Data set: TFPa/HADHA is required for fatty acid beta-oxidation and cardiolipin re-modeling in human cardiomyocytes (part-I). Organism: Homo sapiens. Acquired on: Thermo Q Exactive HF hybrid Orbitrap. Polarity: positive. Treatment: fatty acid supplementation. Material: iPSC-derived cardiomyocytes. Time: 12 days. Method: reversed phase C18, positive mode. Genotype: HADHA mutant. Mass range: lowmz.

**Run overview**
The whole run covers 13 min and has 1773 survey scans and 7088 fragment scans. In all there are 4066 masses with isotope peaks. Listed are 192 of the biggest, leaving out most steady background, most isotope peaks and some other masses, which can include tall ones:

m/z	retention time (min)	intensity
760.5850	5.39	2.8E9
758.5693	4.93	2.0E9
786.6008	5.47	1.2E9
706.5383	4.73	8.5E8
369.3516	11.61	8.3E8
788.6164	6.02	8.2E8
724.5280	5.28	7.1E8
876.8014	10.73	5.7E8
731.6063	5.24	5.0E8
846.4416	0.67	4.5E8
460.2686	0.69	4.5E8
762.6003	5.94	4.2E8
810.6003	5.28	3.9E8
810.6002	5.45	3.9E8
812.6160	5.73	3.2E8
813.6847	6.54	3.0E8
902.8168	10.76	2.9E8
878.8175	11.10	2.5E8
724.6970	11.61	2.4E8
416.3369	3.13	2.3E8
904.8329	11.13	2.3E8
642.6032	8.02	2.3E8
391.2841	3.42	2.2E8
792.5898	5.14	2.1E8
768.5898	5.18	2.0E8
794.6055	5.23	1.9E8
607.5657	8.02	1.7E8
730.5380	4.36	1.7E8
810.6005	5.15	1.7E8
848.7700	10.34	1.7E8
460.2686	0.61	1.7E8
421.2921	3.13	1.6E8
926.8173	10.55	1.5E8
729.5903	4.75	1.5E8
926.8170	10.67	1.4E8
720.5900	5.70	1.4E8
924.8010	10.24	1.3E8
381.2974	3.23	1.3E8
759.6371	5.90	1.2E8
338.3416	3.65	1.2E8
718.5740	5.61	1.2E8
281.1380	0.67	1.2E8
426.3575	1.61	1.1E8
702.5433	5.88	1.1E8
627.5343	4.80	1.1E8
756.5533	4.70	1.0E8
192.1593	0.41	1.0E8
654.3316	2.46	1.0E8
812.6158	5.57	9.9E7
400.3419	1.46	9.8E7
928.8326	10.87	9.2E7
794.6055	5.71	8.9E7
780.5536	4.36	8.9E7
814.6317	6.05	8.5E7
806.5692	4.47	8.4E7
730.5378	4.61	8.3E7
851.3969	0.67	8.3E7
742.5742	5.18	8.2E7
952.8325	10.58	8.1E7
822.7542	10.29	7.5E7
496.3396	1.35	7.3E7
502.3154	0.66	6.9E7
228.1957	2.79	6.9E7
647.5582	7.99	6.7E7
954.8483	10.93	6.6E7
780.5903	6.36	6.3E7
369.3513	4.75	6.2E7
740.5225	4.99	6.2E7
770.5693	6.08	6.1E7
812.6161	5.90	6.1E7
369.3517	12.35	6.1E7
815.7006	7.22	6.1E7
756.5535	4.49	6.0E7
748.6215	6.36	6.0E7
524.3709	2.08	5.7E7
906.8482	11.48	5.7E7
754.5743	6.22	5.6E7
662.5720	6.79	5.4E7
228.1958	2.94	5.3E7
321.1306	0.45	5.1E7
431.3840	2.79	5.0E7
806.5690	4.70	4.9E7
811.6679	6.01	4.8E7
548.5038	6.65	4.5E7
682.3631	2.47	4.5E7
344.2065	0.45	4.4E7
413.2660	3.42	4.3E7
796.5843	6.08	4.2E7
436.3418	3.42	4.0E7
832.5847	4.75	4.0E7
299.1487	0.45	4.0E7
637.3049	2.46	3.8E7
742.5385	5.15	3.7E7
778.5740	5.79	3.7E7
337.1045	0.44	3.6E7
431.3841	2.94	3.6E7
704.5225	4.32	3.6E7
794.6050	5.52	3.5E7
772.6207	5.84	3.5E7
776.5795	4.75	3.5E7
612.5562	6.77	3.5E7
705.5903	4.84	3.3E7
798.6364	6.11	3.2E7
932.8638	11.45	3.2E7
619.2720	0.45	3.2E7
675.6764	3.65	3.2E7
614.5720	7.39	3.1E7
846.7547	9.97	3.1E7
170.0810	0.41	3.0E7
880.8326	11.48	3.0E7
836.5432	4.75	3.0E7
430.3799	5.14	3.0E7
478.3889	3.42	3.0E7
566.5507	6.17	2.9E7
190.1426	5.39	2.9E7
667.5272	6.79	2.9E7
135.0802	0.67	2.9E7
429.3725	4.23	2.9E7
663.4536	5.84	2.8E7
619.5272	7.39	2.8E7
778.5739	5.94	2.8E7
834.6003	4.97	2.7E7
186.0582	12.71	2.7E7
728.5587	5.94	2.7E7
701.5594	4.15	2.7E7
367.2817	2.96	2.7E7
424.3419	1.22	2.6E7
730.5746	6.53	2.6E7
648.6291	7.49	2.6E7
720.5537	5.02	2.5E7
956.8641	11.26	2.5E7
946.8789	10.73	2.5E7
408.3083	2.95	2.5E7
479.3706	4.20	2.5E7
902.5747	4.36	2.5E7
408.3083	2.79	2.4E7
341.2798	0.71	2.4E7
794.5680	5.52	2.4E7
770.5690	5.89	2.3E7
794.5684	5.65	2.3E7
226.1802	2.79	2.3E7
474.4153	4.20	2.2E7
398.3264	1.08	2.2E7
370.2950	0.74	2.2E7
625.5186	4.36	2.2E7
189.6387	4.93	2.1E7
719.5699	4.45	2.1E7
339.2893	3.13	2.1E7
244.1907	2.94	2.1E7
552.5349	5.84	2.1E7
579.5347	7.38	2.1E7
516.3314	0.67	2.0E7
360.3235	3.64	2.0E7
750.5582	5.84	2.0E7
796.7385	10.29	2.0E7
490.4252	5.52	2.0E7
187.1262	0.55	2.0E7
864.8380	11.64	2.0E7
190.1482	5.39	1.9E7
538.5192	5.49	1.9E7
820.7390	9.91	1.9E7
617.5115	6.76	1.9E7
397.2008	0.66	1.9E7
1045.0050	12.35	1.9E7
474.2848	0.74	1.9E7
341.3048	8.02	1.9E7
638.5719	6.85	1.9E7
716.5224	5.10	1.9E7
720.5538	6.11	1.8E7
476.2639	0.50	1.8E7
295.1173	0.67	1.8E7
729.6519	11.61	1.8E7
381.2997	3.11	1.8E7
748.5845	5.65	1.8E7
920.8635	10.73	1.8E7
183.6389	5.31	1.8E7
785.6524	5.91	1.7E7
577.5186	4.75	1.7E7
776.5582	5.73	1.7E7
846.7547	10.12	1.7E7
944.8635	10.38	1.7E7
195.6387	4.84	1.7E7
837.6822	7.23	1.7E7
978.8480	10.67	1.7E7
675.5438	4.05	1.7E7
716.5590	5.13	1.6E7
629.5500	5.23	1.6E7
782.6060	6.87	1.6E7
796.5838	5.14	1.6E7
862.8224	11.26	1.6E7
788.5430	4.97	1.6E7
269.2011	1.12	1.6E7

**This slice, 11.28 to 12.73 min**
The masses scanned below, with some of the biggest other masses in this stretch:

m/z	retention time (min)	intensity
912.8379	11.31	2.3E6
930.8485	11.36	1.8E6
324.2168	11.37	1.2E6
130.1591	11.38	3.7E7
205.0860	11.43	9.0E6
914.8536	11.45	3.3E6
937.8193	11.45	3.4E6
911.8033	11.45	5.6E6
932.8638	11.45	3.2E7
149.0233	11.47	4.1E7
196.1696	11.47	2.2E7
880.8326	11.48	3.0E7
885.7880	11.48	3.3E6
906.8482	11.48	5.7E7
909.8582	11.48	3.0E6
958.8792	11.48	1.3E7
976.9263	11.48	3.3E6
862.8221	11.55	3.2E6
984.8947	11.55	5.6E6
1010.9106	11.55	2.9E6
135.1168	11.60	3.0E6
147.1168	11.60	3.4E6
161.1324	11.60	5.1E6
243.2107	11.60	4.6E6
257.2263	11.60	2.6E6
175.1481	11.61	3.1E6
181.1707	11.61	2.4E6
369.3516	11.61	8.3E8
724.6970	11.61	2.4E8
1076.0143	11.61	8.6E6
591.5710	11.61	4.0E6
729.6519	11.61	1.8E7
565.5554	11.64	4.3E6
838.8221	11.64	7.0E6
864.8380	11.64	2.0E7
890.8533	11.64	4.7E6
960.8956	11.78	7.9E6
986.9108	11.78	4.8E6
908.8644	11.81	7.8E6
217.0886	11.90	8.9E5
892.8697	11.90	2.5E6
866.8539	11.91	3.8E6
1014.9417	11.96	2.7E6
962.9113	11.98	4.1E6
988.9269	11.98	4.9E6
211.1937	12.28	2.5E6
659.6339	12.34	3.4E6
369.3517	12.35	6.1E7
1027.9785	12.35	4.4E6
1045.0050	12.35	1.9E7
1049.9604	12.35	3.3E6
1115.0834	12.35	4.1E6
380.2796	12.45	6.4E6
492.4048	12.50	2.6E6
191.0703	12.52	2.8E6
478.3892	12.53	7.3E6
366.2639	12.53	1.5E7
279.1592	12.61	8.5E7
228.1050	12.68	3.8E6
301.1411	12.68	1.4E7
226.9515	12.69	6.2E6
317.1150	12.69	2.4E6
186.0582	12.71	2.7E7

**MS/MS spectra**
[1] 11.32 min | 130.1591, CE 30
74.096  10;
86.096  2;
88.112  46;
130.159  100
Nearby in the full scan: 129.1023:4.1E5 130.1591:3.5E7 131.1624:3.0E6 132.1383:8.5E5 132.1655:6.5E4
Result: The ion is C8H20N+.
Peak assignments: 130.159 = C8H20N+ (precursor); 88.112 = C5H14N+ (C3H6 lost); 86.096 = C5H12N+ (C3H8 lost); 74.096 = C4H12N+ (C4H8 lost)

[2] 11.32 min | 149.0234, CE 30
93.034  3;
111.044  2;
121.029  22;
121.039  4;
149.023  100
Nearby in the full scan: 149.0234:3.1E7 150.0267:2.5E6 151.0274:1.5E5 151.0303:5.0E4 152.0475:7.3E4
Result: The ion is C8H5O3+.
Peak assignments: 149.023 = C8H5O3+ (precursor); 121.029 = C7H5O2+ (CO lost); 93.034 = C6H5O+ (C2O2 lost)

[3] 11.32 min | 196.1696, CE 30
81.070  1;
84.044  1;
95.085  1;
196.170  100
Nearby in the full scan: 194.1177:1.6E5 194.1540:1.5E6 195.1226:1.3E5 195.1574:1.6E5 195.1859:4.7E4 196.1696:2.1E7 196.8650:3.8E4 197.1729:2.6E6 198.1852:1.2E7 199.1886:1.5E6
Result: The ion is C12H22NO+.
Peak assignments: 196.170 = C12H22NO+ (precursor); 95.085 = C7H11+; 84.044 = C4H6NO+; 81.070 = C6H9+

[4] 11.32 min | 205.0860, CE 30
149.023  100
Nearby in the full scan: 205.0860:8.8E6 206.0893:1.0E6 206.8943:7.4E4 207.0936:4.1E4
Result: The ion is C12H13O3+.
Peak assignments: 149.023 = C8H5O3+ (C4H8 lost)

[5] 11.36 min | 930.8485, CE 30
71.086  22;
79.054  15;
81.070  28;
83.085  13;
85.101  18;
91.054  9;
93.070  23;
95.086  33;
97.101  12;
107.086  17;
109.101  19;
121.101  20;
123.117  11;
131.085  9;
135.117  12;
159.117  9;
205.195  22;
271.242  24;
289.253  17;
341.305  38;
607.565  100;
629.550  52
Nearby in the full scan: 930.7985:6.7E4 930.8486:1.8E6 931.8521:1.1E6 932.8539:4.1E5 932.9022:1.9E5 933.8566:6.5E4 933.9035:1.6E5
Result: [M+NH4]+ of TG 56:3, C59H108O6 (rule-based lipid annotation).
Peak assignments: 629.550 = C41H73O4+; 607.565 = C39H75O4+; 341.305 = C21H41O3+; 289.253 = C20H33O+; 271.242 = C20H31+; 205.195 = C15H25+; 159.117 = C12H15+; 135.117 = C10H15+; 131.085 = C10H11+; 123.117 = C9H15+; 121.101 = C9H13+; 109.101 = C8H13+; 107.086 = C8H11+; 97.101 = C7H13+; 95.086 = C7H11+; 93.070 = C7H9+; 91.054 = C7H7+; 85.101 = C6H13+; 83.085 = C6H11+; 81.070 = C6H9+; 79.054 = C6H7+; 71.086 = C5H11+

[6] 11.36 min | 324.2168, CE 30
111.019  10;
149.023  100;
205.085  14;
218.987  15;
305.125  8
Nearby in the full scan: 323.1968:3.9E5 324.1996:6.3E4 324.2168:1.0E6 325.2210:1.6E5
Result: The ion is C18H30NO4+.
Peak assignments: 149.023 = C8H5O3+

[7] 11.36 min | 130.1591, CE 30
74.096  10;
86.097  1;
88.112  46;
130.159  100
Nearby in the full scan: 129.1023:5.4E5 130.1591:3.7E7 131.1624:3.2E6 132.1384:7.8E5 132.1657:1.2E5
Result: The ion is C8H20N+.
Peak assignments: 130.159 = C8H20N+ (precursor); 88.112 = C5H14N+ (C3H6 lost); 74.096 = C4H12N+ (C4H8 lost)

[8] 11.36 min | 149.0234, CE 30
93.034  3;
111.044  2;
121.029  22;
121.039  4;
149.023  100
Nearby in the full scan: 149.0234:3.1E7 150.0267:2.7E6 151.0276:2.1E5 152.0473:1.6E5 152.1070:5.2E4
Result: The ion is C8H5O3+.
Peak assignments: 149.023 = C8H5O3+ (precursor); 121.029 = C7H5O2+ (CO lost); 93.034 = C6H5O+ (C2O2 lost)

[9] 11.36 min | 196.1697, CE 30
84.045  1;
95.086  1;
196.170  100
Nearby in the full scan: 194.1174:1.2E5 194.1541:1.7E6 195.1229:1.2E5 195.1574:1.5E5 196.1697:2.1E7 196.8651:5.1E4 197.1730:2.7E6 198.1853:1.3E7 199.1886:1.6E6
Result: The ion is C12H22NO+.
Peak assignments: 196.170 = C12H22NO+ (precursor); 95.086 = C7H11+; 84.045 = C4H6NO+

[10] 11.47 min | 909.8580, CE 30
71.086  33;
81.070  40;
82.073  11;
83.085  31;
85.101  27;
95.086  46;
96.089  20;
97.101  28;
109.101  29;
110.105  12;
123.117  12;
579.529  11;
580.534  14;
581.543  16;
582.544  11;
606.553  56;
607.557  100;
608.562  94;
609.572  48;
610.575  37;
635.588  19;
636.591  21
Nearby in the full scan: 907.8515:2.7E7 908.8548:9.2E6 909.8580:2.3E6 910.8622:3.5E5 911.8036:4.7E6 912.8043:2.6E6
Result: Low-mass fragments fit 123.117 C9H15+, 109.101 C8H13+, 97.101 C7H13+, 95.086 C7H11+, 85.101 C6H13+, 83.085 C6H11+, 81.070 C6H9+, 71.086 C5H11+.

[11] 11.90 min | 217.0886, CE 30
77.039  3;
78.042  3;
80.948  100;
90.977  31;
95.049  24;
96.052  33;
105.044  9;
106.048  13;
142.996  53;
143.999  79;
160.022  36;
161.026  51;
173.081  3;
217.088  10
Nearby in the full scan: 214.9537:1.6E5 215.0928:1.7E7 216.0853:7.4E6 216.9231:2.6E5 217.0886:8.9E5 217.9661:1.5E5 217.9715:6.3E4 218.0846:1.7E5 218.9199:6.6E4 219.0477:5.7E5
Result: Neutral losses: C4H8 to 161.026. Low-mass fragments fit 95.049 C6H7O+.

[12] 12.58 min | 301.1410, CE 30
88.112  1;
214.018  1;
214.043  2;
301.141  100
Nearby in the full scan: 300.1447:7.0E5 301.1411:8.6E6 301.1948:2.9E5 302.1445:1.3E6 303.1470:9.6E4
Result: The ion is C16H22NaO4+. This ion alone may not settle the call.

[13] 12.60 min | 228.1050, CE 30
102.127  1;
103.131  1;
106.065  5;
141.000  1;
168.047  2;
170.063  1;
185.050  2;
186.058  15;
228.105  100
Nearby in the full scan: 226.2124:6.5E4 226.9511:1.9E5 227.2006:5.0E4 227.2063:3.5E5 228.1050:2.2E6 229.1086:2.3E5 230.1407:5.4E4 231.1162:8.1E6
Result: Neutral losses: C3H6 to 186.058. Formula candidates: C11H18NO2S+, score 0.86. The first would be C11H17NO2S as [M+H]+. Under C11H18NO2S+: assigned product ions: 186.058 C8H12NO2S+, 170.063 C8H12NOS+, 168.047 C8H10NOS+, 141.000 C6H5O2S+, 106.065 C7H8N+.

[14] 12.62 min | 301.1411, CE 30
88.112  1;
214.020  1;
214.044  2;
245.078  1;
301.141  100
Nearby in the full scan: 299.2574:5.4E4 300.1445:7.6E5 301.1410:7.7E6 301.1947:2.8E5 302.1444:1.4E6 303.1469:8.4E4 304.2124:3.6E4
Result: The ion is C16H22NaO4+. This ion alone may not settle the call.

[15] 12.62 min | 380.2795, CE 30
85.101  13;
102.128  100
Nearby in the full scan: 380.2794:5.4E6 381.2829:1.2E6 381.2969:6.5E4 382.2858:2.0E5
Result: Best ion formula, uncertain: C22H38NO4+.
Peak assignments: 102.128 = C6H16N+; 85.101 = C6H13+

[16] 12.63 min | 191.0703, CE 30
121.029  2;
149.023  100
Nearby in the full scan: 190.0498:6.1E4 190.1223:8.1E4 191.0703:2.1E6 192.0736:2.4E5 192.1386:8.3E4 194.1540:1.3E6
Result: The ion is C11H11O3+.
Possible structures for C11H12O4 [M+H-H2O]+ (probability): 2-propoxycarbonylbenzoic acid, CCCOC(=O)c1ccccc1C(=O)O: 40%; other: 60%
Peak assignments: 149.023 = C8H5O3+ (C3H6 lost)

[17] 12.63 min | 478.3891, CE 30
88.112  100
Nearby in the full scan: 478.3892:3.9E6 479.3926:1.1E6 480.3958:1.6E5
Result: Best ion formula, uncertain: C29H52NO4+.
Peak assignments: 88.112 = C5H14N+

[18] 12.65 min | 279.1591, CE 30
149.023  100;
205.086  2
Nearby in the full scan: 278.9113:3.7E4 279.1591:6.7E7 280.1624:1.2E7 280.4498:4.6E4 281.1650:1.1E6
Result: Tentatively Dibutyl phthalate, CCCCOC(=O)c1ccccc1C(=O)OCCCC or a related isomer (C16H22O4, [M+H]+). Likely class: Benzene and substituted derivatives.
Possible structures for C16H22O4 [M+H]+ (probability): Dibutyl phthalate, CCCCOC(=O)c1ccccc1C(=O)OCCCC: 44%; Diisobutyl phthalate, CC(C)COC(=O)c1ccccc1C(=O)OCC(C)C: 6%; Octyl hydrogen phthalate, CCCCCCCCOC(=O)c1ccccc1C(=O)O: 5%; other: 45%
Peak assignments: 149.023 = C8H5O3+

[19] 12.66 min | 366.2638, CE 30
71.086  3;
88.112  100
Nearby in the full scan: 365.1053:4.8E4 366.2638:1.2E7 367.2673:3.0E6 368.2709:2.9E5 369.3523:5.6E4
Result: The ion is C21H36NO4+.
Peak assignments: 88.112 = C5H14N+

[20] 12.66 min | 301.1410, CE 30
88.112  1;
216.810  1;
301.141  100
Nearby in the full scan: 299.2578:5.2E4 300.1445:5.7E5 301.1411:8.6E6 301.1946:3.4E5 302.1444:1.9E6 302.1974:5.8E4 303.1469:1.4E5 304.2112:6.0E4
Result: The ion is C16H22NaO4+. This ion alone may not settle the call.

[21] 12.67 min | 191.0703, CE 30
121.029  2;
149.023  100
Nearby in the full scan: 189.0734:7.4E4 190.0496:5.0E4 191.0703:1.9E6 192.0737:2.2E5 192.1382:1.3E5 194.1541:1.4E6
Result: The ion is C11H11O3+.
Possible structures for C11H12O4 [M+H-H2O]+ (probability): 2-propoxycarbonylbenzoic acid, CCCOC(=O)c1ccccc1C(=O)O: 40%; other: 60%
Peak assignments: 149.023 = C8H5O3+ (C3H6 lost)

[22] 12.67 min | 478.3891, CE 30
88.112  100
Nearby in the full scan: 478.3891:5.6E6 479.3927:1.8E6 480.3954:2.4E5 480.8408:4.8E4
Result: Best ion formula, uncertain: C29H52NO4+.
Peak assignments: 88.112 = C5H14N+

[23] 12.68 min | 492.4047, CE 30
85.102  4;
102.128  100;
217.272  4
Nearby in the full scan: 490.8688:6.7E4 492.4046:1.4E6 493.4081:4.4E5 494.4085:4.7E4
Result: Best ion formula, uncertain: C30H54NO4+.
Peak assignments: 102.128 = C6H16N+; 85.102 = C6H13+

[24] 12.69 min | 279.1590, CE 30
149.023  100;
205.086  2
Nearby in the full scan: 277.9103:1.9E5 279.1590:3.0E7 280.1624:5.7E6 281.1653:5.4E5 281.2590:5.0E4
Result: Tentatively Dibutyl phthalate, CCCCOC(=O)c1ccccc1C(=O)OCCCC or a related isomer (C16H22O4, [M+H]+). Likely class: Benzene and substituted derivatives. A better scan would help confirm this.
Possible structures for C16H22O4 [M+H]+ (probability): Dibutyl phthalate, CCCCOC(=O)c1ccccc1C(=O)OCCCC: 40%; Diisobutyl phthalate, CC(C)COC(=O)c1ccccc1C(=O)OCC(C)C: 6%; Octyl hydrogen phthalate, CCCCCCCCOC(=O)c1ccccc1C(=O)O: 5%; other: 49%
Peak assignments: 149.023 = C8H5O3+

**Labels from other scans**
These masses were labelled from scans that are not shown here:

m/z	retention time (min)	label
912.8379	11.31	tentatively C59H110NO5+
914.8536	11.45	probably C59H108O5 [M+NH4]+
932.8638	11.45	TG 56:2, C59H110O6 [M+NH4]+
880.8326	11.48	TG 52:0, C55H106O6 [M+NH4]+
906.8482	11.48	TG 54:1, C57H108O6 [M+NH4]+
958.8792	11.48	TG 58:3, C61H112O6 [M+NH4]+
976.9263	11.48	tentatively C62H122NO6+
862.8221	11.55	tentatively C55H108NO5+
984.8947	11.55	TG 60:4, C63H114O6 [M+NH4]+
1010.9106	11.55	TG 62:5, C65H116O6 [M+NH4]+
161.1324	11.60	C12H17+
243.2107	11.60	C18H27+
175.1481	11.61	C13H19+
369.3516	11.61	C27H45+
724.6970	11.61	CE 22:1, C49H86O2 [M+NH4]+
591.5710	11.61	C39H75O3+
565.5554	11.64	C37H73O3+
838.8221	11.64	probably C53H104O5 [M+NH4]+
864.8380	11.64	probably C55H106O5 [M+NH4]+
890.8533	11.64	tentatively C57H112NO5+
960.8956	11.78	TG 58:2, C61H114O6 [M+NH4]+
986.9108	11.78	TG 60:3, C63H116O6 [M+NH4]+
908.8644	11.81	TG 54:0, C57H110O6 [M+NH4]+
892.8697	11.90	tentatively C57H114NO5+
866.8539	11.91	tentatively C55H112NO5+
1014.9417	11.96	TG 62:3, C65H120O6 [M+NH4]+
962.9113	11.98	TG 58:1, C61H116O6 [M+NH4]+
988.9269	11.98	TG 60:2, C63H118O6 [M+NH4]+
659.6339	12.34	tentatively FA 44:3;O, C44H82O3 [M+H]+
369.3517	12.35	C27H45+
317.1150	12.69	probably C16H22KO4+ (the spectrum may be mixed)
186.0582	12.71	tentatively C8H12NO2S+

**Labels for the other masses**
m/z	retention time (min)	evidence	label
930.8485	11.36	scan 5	TG 56:3, C59H108O6 [M+NH4]+
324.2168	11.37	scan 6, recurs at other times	C18H30NO4+ (perhaps background, or a peak's tail)
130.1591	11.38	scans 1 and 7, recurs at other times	C8H20N+ (perhaps background, or a peak's tail)
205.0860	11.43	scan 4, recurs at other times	C12H13O3+ (perhaps background, or a peak's tail)
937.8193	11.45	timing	probably [M+Na]+ of the molecule that gives 932.8638 (TG 56:2)
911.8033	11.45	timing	probably [M+Na]+ of the molecule that gives 906.8482 (TG 54:1)
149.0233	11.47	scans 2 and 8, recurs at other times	C8H5O3+ (perhaps background, or a peak's tail)
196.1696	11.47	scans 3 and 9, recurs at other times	C12H22NO+ (perhaps background, or a peak's tail)
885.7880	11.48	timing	probably [M+Na]+ of the molecule that gives 880.8326 (TG 52:0)
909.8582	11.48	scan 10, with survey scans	probably an isotope peak of 906.8482
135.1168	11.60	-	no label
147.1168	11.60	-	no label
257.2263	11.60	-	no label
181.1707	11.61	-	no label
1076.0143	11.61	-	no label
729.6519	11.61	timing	probably [M+Na]+ of the molecule that gives 724.6970 (CE 22:1)
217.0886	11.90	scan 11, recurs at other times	no label (perhaps background, or a peak's tail)
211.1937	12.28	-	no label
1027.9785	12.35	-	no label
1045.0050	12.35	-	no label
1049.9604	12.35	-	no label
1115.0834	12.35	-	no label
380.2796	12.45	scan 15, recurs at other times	tentatively C22H38NO4+ (perhaps background, or a peak's tail)
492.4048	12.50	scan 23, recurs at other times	tentatively C30H54NO4+ (perhaps background, or a peak's tail)
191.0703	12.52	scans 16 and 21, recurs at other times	C11H11O3+ (perhaps background, or a peak's tail)
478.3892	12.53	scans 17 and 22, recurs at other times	tentatively C29H52NO4+ (perhaps background, or a peak's tail)
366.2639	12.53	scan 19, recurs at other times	C21H36NO4+ (perhaps background, or a peak's tail)
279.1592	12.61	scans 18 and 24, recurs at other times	tentatively Dibutyl phthalate or an isomer, C16H22O4 [M+H]+, usually a lab contaminant (perhaps background, or a peak's tail)
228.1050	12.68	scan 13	no label
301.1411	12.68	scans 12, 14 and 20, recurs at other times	probably C16H22NaO4+ (perhaps background, or a peak's tail)
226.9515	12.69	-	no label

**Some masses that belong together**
- At 11.45 min, 2 masses probably come from one molecule, TG 56:2 (C59H110O6): 932.8638 [M+NH4]+ and 937.8193 [M+Na]+.
- At 11.48 min, 2 masses probably come from one molecule, TG 54:1 (C57H108O6): 906.8482 [M+NH4]+ and 911.8033 [M+Na]+.
- At 11.48 min, 2 masses probably come from one molecule, TG 52:0 (C55H106O6): 880.8326 [M+NH4]+ and 885.7880 [M+Na]+.
- At 11.61 min, 2 masses probably come from one molecule, CE 22:1 (C49H86O2): 724.6970 [M+NH4]+ and 729.6519 [M+Na]+.